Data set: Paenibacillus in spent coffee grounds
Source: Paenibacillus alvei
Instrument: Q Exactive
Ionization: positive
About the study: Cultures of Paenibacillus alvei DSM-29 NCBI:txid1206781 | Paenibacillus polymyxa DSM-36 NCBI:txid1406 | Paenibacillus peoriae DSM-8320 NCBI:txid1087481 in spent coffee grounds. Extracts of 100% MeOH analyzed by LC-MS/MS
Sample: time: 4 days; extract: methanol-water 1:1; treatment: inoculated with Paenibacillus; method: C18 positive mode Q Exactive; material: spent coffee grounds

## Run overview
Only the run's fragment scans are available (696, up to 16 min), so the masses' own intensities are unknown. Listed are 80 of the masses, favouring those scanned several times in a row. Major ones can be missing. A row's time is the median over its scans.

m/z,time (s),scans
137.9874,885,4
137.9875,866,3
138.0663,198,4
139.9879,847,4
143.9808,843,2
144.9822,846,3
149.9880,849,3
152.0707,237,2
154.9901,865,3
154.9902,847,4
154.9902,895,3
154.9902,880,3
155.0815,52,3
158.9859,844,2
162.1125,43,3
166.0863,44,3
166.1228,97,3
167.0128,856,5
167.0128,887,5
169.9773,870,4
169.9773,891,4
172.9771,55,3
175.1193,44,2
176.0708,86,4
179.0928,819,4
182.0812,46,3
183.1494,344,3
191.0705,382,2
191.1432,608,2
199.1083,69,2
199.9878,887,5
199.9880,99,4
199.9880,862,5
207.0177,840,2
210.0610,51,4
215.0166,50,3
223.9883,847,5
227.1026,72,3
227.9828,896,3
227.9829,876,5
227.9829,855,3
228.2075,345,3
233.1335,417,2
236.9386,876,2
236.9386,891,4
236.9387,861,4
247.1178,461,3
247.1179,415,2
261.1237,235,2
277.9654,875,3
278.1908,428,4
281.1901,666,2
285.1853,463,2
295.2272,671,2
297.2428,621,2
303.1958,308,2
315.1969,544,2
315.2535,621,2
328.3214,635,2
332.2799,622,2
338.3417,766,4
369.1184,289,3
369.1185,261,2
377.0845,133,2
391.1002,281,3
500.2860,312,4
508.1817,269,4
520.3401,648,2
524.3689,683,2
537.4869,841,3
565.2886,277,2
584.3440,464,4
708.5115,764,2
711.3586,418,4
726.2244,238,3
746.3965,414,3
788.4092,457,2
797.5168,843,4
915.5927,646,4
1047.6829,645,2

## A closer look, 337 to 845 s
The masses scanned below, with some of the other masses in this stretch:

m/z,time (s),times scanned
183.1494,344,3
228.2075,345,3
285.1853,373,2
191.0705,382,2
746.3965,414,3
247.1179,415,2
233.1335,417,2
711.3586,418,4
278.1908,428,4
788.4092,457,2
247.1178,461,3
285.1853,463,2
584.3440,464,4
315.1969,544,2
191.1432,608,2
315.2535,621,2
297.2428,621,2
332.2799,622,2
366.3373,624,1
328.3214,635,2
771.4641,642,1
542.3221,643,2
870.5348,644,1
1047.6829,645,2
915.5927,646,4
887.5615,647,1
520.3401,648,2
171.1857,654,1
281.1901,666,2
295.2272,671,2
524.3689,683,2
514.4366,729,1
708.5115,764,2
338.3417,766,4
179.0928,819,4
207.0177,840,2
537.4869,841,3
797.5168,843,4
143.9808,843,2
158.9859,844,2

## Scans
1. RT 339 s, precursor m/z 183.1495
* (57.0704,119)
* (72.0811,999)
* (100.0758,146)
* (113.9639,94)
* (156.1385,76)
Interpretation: Composition C10H19N2O+; not identified further.

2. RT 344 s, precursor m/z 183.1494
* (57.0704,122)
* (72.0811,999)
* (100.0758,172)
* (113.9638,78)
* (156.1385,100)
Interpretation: Composition C10H19N2O+; not identified further.

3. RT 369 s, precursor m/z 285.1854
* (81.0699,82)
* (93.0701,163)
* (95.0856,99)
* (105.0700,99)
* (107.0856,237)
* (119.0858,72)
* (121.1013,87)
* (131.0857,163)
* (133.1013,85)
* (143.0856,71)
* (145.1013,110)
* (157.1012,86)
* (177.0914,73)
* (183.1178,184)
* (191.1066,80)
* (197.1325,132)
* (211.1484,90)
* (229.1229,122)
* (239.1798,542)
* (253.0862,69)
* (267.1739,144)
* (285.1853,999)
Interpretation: Composition C19H25O2+; not identified further.

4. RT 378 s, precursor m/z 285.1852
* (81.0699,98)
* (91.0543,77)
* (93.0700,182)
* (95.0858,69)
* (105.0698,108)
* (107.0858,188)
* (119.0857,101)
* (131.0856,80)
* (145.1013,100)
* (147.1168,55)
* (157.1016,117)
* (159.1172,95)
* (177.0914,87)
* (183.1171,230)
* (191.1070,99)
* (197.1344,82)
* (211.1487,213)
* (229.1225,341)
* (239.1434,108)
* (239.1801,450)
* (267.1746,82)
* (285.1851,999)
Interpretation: Composition C19H25O2+; not identified further.

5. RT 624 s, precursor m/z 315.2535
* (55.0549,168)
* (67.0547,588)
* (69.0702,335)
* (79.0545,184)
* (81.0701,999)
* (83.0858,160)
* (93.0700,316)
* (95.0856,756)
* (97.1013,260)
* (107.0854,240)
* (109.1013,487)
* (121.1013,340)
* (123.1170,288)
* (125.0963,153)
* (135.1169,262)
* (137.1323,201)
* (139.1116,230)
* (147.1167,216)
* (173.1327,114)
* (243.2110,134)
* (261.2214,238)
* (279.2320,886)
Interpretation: Losses from the precursor: 2 H2O to 279.2320, 3 H2O to 261.2214. Tentatively the lipid FA 18:1;O2 (C18H34O4, [M+H]+).

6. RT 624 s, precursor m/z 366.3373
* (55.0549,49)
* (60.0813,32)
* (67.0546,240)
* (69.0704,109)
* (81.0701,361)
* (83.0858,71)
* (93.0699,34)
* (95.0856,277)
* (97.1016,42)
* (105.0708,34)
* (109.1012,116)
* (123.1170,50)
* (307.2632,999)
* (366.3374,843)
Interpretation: Losses from the precursor: C3H9N to 307.2632. Tentatively the lipid FA 18:2 ester of choline (C23H44NO2, [M]+).

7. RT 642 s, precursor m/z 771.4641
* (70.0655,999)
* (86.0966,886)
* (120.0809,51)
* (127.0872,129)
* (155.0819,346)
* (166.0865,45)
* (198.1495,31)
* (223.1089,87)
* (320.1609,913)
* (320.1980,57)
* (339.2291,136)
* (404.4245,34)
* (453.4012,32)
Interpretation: By mass alone: 155.0819 C7H11N2O2+, 127.0872 C6H11N2O+, 120.0809 C8H10N+, 86.0966 C5H12N+, 70.0655 C4H8N+. Commonly read as 86.0966 (leucine or isoleucine immonium), 70.0655 (proline immonium), though other structures fit. No formula scored well. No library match.

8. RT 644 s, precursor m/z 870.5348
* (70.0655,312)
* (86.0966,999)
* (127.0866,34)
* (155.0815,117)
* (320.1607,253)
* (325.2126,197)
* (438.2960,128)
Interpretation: Best ion formula, uncertain: C45H72N7O10+.

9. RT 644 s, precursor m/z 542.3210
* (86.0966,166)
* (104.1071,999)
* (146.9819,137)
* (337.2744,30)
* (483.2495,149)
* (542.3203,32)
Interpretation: Ion C26H50NNaO7P+, likely [M+Na]+ of C26H50NO7P; structure open.

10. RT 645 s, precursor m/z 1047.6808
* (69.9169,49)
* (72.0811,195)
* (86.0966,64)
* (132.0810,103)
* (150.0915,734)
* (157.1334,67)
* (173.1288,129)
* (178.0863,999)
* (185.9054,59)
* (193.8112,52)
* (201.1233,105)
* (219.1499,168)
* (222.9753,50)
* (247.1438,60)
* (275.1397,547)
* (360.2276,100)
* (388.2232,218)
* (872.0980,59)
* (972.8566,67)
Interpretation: By mass alone: 173.1288 C8H17N2O2+, 157.1334 C8H17N2O+, 150.0915 C9H12NO+, 132.0810 C9H10N+, 72.0811 C4H10N+. No formula scored well. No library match.

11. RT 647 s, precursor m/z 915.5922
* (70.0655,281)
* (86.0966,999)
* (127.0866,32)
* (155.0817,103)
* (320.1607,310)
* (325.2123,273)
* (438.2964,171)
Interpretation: By mass alone: 155.0817 C7H11N2O2+, 86.0966 C5H12N+, 70.0655 C4H8N+. Commonly read as 86.0966 (leucine or isoleucine immonium), 70.0655 (proline immonium), though other structures fit. No formula scored well. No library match.

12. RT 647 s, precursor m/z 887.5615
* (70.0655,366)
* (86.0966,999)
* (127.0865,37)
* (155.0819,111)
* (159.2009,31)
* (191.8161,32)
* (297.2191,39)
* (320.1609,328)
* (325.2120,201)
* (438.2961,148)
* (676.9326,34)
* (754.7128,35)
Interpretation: Best ion formula, uncertain: C45H75N8O10+. Another ion of the same compound would help confirm this.

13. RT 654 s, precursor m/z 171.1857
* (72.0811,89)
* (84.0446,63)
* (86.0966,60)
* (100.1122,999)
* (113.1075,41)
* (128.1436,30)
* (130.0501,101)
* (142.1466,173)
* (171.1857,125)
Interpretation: Ion C10H23N2+, likely [M+H]+ of C10H22N2; structure open.

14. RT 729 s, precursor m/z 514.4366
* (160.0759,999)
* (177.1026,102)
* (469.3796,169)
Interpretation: Losses from the precursor: C2H7N to 469.3796. Tentatively the lipid FA 22:1 amide of serotonin (C32H52N2O2, [M+NH4]+).

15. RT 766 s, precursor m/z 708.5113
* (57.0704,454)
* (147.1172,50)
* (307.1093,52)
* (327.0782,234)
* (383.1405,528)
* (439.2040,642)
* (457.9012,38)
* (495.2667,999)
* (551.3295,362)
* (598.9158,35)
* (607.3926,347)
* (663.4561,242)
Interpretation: By mass alone: 147.1172 C11H15+, 57.0704 C4H9+. No formula scored well. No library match.

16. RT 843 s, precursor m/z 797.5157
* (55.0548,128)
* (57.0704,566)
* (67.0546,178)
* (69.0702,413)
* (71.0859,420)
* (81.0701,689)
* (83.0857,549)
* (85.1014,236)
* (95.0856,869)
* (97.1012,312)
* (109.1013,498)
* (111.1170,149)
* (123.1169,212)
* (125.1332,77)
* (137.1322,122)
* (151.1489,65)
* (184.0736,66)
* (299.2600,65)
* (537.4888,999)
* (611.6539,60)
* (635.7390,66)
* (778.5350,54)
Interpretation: Lipid PI 31:0 (C40H77O13P, [M+H]+); chains and positions are not fixed.

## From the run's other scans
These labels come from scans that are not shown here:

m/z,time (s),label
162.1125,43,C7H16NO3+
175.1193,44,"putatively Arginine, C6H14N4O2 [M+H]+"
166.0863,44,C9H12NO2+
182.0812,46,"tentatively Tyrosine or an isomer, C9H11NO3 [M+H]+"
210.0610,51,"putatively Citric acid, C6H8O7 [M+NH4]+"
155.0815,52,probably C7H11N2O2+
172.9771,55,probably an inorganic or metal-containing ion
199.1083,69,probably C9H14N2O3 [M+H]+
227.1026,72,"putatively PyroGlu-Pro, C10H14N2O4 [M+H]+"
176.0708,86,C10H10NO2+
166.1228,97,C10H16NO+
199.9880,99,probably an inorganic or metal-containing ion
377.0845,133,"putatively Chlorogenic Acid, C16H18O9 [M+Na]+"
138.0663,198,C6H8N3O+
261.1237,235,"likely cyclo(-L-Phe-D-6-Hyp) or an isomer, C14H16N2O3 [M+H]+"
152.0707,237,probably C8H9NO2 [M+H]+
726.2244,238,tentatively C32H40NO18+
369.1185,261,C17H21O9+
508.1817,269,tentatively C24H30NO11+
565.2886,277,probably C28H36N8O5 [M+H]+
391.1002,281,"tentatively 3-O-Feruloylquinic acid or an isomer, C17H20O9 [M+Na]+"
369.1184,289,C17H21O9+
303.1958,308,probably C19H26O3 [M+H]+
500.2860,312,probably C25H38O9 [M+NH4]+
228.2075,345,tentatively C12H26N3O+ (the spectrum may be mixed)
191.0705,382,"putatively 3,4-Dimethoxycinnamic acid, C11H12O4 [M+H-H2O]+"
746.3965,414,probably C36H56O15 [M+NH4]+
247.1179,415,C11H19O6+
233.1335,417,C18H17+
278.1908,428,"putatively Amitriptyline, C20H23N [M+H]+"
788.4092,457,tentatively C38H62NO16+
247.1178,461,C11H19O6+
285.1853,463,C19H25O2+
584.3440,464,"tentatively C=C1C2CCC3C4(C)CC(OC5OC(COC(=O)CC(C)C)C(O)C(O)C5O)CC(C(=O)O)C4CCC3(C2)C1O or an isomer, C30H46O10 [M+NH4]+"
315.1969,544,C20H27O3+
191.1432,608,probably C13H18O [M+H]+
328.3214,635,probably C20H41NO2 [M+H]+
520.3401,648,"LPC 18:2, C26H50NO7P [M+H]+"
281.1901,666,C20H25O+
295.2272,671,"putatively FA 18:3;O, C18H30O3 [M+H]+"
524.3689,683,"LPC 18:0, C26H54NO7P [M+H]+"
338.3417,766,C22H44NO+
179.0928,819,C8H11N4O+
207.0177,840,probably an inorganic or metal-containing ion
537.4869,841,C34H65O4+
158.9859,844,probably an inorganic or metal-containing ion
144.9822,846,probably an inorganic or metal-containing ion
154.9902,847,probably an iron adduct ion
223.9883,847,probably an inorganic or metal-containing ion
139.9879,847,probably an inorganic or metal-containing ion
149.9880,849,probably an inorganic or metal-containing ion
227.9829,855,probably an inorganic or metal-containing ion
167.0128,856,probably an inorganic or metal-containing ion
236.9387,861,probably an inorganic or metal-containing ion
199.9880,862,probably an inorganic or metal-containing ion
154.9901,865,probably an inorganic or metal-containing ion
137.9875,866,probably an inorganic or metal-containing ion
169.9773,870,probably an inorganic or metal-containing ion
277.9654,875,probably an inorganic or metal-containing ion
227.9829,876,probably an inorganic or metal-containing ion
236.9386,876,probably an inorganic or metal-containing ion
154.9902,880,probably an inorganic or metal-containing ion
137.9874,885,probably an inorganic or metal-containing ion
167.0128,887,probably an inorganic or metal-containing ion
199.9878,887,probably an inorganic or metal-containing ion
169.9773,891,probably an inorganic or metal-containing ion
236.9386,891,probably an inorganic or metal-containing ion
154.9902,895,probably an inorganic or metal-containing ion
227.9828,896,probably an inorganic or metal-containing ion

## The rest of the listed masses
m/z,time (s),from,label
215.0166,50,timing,probably [M+Na]+ of the molecule that gives 210.0610 (putatively Citric acid)
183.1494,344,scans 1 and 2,C10H19N2O+
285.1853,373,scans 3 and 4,C19H25O2+
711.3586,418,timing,probably [M+H-H2O]+ of the molecule that gives 746.3965 (C36H56O15)
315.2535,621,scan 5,"tentatively FA 18:1;O2, C18H34O4 [M+H]+"
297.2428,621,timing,probably [M+H-H2O]+ of the molecule that gives 315.2535 (tentatively FA 18:1;O2)
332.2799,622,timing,probably [M+NH4]+ of the molecule that gives 315.2535 (tentatively FA 18:1;O2)
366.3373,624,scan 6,"tentatively FA 18:2 ester of choline, C23H44NO2 [M]+"
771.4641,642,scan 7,unassigned
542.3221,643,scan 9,probably C26H50NO7P [M+Na]+
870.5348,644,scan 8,tentatively C45H72N7O10+
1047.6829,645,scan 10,unassigned
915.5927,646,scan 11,unassigned
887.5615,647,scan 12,tentatively C45H75N8O10+
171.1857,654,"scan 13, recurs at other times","probably C10H22N2 [M+H]+ (perhaps background, or a peak's tail)"
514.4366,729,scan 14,"tentatively FA 22:1 amide of serotonin, C32H52N2O2 [M+NH4]+"
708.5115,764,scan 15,unassigned
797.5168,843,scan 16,"PI 31:0, C40H77O13P [M+H]+"
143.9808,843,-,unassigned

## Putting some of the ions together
- At 51 s, 2 masses probably come from one molecule, putatively Citric acid (C6H8O7): 210.0610 [M+NH4]+ and 215.0166 [M+Na]+.
- At 414 s, 2 masses probably come from one molecule, C36H56O15: 746.3965 [M+NH4]+ and 711.3586 [M+H-H2O]+.
- At 621 s, 3 masses probably come from one molecule, tentatively FA 18:1;O2 (C18H34O4): 315.2535 [M+H]+, 332.2799 [M+NH4]+ and 297.2428 [M+H-H2O]+.